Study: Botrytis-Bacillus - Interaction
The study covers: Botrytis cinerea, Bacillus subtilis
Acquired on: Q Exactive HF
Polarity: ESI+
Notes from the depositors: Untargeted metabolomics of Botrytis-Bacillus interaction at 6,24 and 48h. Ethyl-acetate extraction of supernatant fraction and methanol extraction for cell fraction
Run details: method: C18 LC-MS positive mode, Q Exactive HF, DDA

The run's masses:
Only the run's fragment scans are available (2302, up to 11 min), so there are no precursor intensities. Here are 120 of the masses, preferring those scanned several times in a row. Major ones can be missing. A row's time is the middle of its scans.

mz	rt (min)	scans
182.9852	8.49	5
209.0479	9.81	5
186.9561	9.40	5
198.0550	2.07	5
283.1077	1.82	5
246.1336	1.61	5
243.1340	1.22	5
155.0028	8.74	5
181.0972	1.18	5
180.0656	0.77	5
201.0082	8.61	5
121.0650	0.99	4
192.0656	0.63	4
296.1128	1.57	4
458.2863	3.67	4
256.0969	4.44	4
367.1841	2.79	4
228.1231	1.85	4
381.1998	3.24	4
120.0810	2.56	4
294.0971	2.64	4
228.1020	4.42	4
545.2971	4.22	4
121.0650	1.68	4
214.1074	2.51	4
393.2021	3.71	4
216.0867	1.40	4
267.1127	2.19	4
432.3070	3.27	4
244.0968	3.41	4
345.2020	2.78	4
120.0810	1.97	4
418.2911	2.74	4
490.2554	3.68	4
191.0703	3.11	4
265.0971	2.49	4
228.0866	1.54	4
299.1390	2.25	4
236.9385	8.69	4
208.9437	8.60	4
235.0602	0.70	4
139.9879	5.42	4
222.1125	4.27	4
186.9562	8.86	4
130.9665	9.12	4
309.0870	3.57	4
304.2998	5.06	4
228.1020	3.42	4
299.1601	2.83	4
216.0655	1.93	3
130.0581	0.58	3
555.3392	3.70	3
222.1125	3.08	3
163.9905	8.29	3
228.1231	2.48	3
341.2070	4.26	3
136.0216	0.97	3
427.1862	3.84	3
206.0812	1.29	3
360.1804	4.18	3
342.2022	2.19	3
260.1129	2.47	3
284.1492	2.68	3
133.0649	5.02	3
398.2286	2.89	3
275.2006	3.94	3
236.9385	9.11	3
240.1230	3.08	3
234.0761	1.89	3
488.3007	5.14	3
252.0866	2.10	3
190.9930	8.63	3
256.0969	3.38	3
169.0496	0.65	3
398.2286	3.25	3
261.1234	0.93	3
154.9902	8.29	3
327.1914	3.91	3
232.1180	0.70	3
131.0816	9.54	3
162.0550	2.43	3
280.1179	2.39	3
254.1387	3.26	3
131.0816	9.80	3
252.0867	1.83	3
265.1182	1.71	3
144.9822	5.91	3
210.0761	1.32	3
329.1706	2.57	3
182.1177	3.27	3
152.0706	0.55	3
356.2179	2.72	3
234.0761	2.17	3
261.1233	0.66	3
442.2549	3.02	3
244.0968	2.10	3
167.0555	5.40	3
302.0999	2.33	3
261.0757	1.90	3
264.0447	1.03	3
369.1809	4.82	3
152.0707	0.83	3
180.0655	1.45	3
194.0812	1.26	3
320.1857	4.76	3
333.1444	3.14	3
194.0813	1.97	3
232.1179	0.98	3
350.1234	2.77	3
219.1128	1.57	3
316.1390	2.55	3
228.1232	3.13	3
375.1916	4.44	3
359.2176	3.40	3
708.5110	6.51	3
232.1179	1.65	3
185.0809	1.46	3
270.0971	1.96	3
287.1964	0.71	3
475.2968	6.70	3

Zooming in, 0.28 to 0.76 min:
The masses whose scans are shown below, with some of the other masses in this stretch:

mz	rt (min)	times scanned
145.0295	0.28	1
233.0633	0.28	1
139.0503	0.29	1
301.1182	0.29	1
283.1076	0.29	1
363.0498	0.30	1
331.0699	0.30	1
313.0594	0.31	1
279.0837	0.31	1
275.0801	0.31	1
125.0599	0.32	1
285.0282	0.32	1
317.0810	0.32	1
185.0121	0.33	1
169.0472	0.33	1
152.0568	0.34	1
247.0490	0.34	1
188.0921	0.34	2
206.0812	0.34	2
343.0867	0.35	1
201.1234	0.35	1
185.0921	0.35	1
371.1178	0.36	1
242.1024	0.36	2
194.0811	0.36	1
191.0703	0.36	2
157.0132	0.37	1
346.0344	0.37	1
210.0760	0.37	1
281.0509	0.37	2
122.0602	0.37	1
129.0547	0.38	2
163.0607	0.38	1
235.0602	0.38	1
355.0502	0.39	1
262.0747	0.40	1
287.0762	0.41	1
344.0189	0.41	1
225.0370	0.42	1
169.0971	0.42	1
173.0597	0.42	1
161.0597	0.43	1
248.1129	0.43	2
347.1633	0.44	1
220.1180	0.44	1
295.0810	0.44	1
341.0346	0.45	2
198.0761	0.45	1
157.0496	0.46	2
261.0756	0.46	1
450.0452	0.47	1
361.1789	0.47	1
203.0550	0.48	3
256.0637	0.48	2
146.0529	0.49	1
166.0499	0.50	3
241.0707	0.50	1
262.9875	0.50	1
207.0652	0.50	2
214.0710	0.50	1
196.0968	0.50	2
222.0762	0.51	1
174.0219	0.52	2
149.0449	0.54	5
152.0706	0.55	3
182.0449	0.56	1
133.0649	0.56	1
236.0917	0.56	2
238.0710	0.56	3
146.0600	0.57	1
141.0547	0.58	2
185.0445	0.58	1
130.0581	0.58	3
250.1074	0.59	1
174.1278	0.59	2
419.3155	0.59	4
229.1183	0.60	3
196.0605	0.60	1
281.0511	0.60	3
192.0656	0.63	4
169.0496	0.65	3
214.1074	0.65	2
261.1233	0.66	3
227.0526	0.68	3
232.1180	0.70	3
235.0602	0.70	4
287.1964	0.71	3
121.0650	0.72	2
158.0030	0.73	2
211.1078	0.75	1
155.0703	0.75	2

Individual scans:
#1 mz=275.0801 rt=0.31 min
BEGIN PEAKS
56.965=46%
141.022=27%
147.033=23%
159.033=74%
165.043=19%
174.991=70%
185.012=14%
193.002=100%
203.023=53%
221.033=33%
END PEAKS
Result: Probably not a sample metabolite as such: calcium adduct ion, CaC7H22NO5Cl+.

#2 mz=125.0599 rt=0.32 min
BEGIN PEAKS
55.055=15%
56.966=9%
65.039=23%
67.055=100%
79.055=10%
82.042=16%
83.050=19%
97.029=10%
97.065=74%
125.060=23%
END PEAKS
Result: C7H9O2+; most likely C7H8O2 as [M+H]+. No structure assigned.
Assigned peaks:
- 55.055 C4H7+ (C3H2O2 lost)
- 65.039 C5H5+ (C2H4O2 lost)
- 67.055 C5H7+ (C2H2O2 lost)
- 79.055 C6H7+ (CH2O2 lost)
- 83.050 C5H7O+ (C2H2O lost)
- 97.029 C5H5O2+ (C2H4 lost)
- 97.065 C6H9O+ (CO lost)
- 125.060 C7H9O2+ precursor

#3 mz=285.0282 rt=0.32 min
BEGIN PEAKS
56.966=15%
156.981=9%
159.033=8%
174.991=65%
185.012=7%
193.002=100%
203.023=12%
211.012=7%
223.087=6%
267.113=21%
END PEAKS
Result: Reads as metal adduct ion.

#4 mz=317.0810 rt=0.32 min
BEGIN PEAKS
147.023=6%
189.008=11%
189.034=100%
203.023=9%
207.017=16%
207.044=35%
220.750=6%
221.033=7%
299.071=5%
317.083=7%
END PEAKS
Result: Ranked ion formulas (unconfirmed): C12H17N2O6S+ 0.11. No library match.

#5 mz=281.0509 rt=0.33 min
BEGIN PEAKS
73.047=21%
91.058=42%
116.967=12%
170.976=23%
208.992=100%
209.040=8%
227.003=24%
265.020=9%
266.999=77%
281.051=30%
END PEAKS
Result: Reads as siloxane background ion. This scan alone may not settle the call.

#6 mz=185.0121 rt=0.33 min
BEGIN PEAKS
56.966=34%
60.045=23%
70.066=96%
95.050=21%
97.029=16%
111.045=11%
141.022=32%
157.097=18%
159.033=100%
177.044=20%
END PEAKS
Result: Losses from the precursor: CO2 to 141.022. Fragments with one fitting formula: 97.029 C5H5O2+. No confident formula. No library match.

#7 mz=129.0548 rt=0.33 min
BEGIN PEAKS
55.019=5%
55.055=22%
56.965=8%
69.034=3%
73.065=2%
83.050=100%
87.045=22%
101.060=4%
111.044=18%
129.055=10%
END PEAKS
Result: Composition C6H9O3+; not identified further.
Assigned peaks:
- 55.019 C3H3O+ (C3H6O2 lost)
- 55.055 C4H7+ (C2H2O3 lost)
- 83.050 C5H7O+ (CH2O2 lost)
- 87.045 C4H7O2+ (C2H2O lost)
- 101.060 C5H9O2+ (CO lost)
- 111.044 C6H7O2+ (H2O lost)
- 129.055 C6H9O3+ precursor

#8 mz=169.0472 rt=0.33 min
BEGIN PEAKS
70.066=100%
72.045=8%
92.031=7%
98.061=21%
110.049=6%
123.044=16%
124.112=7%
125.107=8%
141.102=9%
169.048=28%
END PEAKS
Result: No confident formula. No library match.

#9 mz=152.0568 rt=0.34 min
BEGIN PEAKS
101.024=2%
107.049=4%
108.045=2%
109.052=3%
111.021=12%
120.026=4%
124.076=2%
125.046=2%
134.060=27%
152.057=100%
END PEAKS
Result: Composition C5H6N5O+; not identified further. This scan alone may not settle the call.

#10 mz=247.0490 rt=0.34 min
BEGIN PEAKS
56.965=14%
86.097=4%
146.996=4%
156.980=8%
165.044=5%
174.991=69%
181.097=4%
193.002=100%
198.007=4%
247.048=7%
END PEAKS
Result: Reads as metal adduct ion.

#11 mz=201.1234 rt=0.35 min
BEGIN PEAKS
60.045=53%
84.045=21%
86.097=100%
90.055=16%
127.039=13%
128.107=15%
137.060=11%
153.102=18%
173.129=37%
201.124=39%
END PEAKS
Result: Composition C9H17N2O3+; not identified further.
Assigned peaks:
- 60.045 C2H6NO+
- 84.045 C4H6NO+
- 86.097 C5H12N+
- 90.055 C3H8NO2+
- 127.039 C6H7O3+ (C3H10N2 lost)
- 128.107 C7H14NO+ (C2H3NO2 lost)
- 137.060 C8H9O2+
- 153.102 C8H13N2O+ (CH4O2 lost)
- 173.129 C8H17N2O2+ (CO lost)
- 201.124 C9H17N2O3+ precursor

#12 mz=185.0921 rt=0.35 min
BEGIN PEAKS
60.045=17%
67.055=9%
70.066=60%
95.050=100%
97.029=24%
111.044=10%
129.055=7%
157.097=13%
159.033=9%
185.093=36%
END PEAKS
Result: C8H13N2O3+; most likely C8H12N2O3 as [M+H]+. No structure assigned. Likely class: Carboxylic acids and derivatives.
Assigned peaks:
- 60.045 C2H6NO+
- 67.055 C5H7+
- 70.066 C4H8N+
- 95.050 C6H7O+ (C2H6N2O2 lost)
- 97.029 C5H5O2+ (C3H8N2O lost)
- 111.044 C6H7O2+ (C2H6N2O lost)
- 129.055 C6H9O3+ (C2H4N2 lost)
- 157.097 C7H13N2O2+ (CO lost)
- 185.093 C8H13N2O3+ precursor
Chance of each structure for C8H12N2O3 [M+H]+:
- O=C1NC(CO)C(=O)N2CCCC12, p=49%
- something else, p=51%

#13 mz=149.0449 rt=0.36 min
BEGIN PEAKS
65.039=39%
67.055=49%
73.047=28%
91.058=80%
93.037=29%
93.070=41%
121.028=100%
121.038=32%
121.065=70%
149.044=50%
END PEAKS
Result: No confident formula. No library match.

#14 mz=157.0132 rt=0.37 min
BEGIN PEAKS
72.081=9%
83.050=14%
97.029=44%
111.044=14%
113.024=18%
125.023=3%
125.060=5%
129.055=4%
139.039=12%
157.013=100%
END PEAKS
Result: C6H5O5+; most likely C6H4O5 as [M+H]+. No structure assigned.
Assigned peaks:
- 113.024 C5H5O3+ (CO2 lost)
- 157.013 C6H5O5+ precursor

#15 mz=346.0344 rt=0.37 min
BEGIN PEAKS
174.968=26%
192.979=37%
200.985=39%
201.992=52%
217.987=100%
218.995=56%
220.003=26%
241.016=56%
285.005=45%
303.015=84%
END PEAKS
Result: Probably not a sample metabolite as such: iron adduct ion, FeC13H17NO5Na+.

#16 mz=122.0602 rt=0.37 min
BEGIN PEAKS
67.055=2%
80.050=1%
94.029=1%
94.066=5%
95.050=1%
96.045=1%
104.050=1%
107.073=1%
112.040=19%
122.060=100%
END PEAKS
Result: Composition C7H8NO+; not identified further.

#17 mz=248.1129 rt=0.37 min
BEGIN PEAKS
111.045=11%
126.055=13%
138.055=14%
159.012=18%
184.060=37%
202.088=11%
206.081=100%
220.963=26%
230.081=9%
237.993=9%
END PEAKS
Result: Composition C10H18NO6+; not identified further. This scan alone may not settle the call.

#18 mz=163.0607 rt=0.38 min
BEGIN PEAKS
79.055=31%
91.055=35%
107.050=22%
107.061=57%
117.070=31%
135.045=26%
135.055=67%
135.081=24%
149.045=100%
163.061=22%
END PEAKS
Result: Reads as siloxane background ion.

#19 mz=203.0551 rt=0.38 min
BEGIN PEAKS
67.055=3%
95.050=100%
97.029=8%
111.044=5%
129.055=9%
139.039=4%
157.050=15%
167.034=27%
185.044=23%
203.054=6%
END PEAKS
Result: Level 3: related to the [M+H-2H2O]+ ion of Quinic acid, O=C(O)C1(O)CC(O)C(O)C(O)C1, with +CH2O2 (+46.0055 Da). 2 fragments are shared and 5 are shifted. That gives C8H11O6+. The scaffold is a hypothesis.
Assigned peaks:
- 67.055 C5H7+
- 95.050 C6H7O+
- 111.044 C6H7O2+ (C2H4O4 lost)
- 129.055 C6H9O3+ (C2H2O3 lost)
- 139.039 C7H7O3+ (CH2O2 + H2O lost)
- 157.050 C7H9O4+ (CH2O2 lost)
- 167.034 C8H7O4+ (2 H2O lost)
- 185.044 C8H9O5+ (H2O lost)
- 203.054 C8H11O6+ precursor

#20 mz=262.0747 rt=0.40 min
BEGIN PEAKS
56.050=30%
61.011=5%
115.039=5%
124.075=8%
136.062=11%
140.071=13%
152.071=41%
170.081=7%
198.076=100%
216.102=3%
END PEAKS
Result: Best ion formula, uncertain: C10H16NO5S+.
Assigned peaks:
- 56.050 C3H6N+
- 61.011 C2H5S+
- 115.039 C5H7O3+
- 124.075 C7H10NO+
- 140.071 C7H10NO2+
- 152.071 C8H10NO2+
- 170.081 C8H12NO3+ (C2H4O2S lost)
- 198.076 C9H12NO4+ (CH4OS lost)

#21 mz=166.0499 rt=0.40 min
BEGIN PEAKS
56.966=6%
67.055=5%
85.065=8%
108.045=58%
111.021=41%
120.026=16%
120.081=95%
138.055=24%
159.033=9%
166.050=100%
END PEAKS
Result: C8H8NO3+; most likely C8H7NO3 as [M+H]+. No structure assigned.

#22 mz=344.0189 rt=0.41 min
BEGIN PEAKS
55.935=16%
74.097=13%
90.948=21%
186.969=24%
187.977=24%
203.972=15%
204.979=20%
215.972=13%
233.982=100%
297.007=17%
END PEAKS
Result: Reads as inorganic or metal-containing ion.

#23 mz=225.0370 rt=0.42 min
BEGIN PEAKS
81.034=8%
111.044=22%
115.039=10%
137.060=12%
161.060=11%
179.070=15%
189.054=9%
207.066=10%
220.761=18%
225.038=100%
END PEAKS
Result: Fragments with one fitting formula: 115.039 C5H7O3+, 111.044 C6H7O2+, 81.034 C5H5O+. No confident formula. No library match.

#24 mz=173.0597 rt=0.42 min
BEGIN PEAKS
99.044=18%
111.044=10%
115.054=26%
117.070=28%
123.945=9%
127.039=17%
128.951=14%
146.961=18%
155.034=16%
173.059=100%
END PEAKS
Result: Composition C11H9O2+; not identified further.

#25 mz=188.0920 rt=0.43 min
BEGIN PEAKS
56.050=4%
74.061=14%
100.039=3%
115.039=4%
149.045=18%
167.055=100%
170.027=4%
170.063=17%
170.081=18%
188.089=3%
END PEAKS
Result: Reads as siloxane background ion.

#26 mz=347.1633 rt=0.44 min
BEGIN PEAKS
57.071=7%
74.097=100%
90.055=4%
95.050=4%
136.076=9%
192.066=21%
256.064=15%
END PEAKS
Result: Fragments with one fitting formula: 136.076 C8H10NO+, 74.097 C4H12N+. Ranked ion formulas (unconfirmed): C15H27N2O5S+ 0.13. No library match.

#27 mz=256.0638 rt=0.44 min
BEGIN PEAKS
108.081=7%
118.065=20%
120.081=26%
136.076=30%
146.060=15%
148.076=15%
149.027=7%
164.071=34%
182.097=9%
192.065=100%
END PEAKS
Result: Ranked ion formulas (unconfirmed): C11H14NO4S+ 0.84. If right, neutral C11H13NO4S, [M+H]+. Under C11H14NO4S+: assigned product ions: 192.065 C10H10NO3+, 164.071 C9H10NO2+, 149.027 C5H9O3S+, 148.076 C9H10NO+, 146.060 C9H8NO+, 136.076 C8H10NO+, 120.081 C8H10N+, 118.065 C8H8N+, 108.081 C7H10N+. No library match.

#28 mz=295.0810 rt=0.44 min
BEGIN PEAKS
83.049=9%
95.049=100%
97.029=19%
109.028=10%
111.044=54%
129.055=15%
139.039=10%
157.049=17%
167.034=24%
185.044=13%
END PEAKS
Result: Best ion formula, uncertain: C14H15O7+. The call may need more than this one scan.
Assigned peaks:
- 83.049 C5H7O+
- 95.049 C6H7O+
- 97.029 C5H5O2+
- 109.028 C6H5O2+
- 111.044 C6H7O2+
- 129.055 C6H9O3+
- 139.039 C7H7O3+
- 157.049 C7H9O4+
- 167.034 C8H7O4+
- 185.044 C8H9O5+

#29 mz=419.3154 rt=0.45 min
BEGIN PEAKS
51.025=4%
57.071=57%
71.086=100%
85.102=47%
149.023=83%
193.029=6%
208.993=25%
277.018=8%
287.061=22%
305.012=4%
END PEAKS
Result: C26H43O4+; most likely C26H42O4 as [M+H]+. No structure assigned. Likely class: Benzene and substituted derivatives.
Assigned peaks:
- 57.071 C4H9+
- 71.086 C5H11+
- 85.102 C6H13+
- 149.023 C8H5O3+

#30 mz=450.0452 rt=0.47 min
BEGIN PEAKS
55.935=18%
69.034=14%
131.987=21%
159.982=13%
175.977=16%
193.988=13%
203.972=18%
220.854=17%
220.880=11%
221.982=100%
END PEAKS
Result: Reads as inorganic or metal-containing ion.

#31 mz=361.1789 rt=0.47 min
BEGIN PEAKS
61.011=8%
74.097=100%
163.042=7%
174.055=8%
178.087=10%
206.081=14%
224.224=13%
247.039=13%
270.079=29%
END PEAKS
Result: Fragments with one fitting formula: 74.097 C4H12N+. Ranked ion formulas (unconfirmed): C19H26ClN4O+ 0.15. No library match.

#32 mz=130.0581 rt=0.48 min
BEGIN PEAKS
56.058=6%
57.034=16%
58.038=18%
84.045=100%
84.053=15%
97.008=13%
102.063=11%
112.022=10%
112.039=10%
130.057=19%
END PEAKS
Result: Composition C6H9O3+; not identified further. The selected precursor is its M+1 isotope peak.

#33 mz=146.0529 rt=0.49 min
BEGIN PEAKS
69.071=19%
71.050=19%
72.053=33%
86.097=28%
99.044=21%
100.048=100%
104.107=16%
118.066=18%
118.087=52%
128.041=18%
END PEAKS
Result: Losses from the precursor: H2O to 128.041, CH2O2 to 100.048, C2H2O3 to 72.053. Fragments with one fitting formula: 71.050 C4H7O+, 69.071 C5H9+. No confident formula. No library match.

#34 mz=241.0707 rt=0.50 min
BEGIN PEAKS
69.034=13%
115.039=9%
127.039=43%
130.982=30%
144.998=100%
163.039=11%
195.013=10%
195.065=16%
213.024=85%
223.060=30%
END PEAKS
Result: Composition C11H13O6+; not identified further. Some main peaks are unassigned, so the spectrum may be mixed.

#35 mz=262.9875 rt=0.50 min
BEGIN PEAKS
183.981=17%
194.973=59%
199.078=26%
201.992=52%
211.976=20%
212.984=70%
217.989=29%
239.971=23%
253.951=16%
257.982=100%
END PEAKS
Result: Reads as inorganic or metal-containing ion.

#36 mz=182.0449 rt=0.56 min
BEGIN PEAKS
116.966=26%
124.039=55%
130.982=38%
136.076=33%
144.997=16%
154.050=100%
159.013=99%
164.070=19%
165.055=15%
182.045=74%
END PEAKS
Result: C8H8NO4+; most likely C8H7NO4 as [M+H]+. No structure assigned.

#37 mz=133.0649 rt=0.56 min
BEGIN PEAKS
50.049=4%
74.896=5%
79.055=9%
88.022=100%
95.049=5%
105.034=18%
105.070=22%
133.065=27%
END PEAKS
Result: Composition C9H9O+; not identified further. Some main peaks are unassigned, so the spectrum may be mixed.

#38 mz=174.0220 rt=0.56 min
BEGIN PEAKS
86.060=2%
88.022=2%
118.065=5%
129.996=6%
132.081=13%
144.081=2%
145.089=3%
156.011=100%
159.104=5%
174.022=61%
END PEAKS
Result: [M+H]+ of C6H7NO3S; best candidate, uncertain: 2-(1-hydroxyethyl)-1,3-thiazole-4-carboxylic acid, CC(O)c1nc(C(=O)O)cs1. Likely class: Azoles.
Assigned peaks:
- 129.996 C4H4NO2S+ (C2H4O lost)
- 156.011 C6H6NO2S+ (H2O lost)
- 174.022 C6H8NO3S+ precursor
Chance of each structure for C6H7NO3S [M+H]+:
- 2-(1-hydroxyethyl)-1,3-thiazole-4-carboxylic acid, CC(O)c1nc(C(=O)O)cs1, p=69%
- something else, p=31%

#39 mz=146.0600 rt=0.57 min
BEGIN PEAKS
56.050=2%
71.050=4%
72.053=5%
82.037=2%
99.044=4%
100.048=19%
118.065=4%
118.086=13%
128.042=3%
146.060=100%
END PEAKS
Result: Best ion formula, uncertain: C9H8NO+.

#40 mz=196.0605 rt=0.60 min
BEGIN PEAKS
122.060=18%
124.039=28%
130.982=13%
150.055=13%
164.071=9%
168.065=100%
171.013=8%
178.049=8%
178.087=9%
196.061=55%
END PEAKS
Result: C9H10NO4+; most likely C9H9NO4 as [M+H]+. No structure assigned.
Assigned peaks:
- 122.060 C7H8NO+ (C2H2O3 lost)
- 124.039 C6H6NO2+ (C3H4O2 lost)
- 150.055 C8H8NO2+ (CH2O2 lost)
- 168.065 C8H10NO3+ (CO lost)
- 196.061 C9H10NO4+ precursor

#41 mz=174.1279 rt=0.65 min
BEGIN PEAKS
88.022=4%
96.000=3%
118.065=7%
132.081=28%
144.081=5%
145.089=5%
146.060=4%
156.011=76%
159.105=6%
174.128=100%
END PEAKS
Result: C12H16N+; most likely C12H15N as [M+H]+. No structure assigned.

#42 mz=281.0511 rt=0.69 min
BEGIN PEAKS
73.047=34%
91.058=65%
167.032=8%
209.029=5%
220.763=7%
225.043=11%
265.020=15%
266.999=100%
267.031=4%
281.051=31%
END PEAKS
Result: Reads as siloxane background ion.

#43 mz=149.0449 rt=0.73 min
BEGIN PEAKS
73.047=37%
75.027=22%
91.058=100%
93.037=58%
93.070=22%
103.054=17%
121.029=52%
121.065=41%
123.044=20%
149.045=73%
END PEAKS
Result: No confident formula. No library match.

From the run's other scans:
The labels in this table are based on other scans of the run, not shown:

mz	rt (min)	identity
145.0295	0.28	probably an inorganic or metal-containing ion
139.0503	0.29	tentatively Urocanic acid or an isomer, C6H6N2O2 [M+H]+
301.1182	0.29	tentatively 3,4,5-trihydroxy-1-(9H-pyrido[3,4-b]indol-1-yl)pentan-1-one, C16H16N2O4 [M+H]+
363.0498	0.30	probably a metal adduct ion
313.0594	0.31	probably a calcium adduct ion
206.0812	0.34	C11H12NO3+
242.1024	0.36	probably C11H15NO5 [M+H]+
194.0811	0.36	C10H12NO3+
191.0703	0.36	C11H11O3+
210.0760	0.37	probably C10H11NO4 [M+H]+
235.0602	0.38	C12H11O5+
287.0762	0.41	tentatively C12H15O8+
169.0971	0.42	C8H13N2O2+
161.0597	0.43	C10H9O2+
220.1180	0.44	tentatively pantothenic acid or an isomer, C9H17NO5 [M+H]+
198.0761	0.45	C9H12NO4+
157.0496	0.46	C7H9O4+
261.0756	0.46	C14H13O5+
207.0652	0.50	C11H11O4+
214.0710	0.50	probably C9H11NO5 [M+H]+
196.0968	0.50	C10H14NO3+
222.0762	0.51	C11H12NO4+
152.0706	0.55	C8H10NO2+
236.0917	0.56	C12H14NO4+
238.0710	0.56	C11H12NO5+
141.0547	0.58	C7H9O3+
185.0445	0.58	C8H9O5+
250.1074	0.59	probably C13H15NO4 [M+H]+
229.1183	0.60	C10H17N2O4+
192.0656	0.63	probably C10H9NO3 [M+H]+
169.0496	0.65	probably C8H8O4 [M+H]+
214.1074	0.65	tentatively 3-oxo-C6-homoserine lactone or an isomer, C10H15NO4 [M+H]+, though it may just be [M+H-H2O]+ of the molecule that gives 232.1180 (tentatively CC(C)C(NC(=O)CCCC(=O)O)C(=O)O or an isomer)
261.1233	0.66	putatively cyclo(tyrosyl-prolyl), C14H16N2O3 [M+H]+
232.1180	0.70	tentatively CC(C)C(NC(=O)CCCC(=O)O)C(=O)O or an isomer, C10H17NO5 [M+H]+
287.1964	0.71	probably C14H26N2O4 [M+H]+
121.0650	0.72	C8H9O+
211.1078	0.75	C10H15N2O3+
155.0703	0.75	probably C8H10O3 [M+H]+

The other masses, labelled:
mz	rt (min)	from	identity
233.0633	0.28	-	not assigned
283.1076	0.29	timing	probably [M+H-H2O]+ of the molecule that gives 301.1182 (C16H16N2O4)
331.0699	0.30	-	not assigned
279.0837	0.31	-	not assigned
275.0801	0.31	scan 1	probably a calcium adduct ion
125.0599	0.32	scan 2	probably C7H8O2 [M+H]+
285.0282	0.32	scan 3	probably a metal adduct ion
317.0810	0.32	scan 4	not assigned
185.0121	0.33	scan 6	not assigned
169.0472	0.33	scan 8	not assigned
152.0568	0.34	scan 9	probably C5H6N5O+
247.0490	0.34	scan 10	probably a metal adduct ion
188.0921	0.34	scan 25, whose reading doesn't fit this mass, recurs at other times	not assigned (perhaps background, or a peak's tail)
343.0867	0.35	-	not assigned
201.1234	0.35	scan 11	C9H17N2O3+
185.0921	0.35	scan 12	probably C8H12N2O3 [M+H]+
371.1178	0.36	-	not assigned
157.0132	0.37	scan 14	probably C6H4O5 [M+H]+
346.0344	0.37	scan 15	probably an iron adduct ion
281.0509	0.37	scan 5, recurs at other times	probably a siloxane background ion (perhaps background, or a peak's tail)
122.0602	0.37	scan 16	probably C7H8NO+
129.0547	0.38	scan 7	C6H9O3+
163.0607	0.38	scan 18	probably a siloxane background ion
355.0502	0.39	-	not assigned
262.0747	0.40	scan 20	tentatively C10H16NO5S+
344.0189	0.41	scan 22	probably an inorganic or metal-containing ion
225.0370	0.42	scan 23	not assigned
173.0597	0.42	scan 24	probably C11H9O2+
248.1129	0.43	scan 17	probably C10H18NO6+
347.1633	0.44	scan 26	not assigned
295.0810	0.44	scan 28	tentatively C14H15O7+
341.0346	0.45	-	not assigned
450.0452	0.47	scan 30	probably an inorganic or metal-containing ion
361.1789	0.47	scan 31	not assigned
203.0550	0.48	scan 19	C8H11O6+
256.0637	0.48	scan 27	not assigned
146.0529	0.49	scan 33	not assigned
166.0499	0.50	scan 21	probably C8H7NO3 [M+H]+
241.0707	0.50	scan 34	probably C11H13O6+ (the spectrum may be mixed)
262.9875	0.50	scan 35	probably an inorganic or metal-containing ion
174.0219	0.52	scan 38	tentatively 2-(1-hydroxyethyl)-1,3-thiazole-4-carboxylic acid, C6H7NO3S [M+H]+
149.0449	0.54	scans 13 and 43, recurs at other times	not assigned (perhaps background, or a peak's tail)
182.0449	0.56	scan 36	probably C8H7NO4 [M+H]+
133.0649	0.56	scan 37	probably C9H9O+ (the spectrum may be mixed)
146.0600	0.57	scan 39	tentatively C9H8NO+
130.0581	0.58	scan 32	perhaps an isotope peak of C6H9O3+
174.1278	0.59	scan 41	probably C12H15N [M+H]+
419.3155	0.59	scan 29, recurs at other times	probably C26H42O4 [M+H]+ (perhaps background, or a peak's tail)
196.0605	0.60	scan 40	probably C9H9NO4 [M+H]+
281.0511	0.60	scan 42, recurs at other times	probably a siloxane background ion (perhaps background, or a peak's tail)
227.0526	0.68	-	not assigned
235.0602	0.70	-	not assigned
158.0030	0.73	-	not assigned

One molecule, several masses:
- At 0.29 min, 2 masses probably come from one molecule, tentatively 3,4,5-trihydroxy-1-(9H-pyrido[3,4-b]indol-1-yl)pentan-1-one (C16H16N2O4): 301.1182 [M+H]+ and 283.1076 [M+H-H2O]+.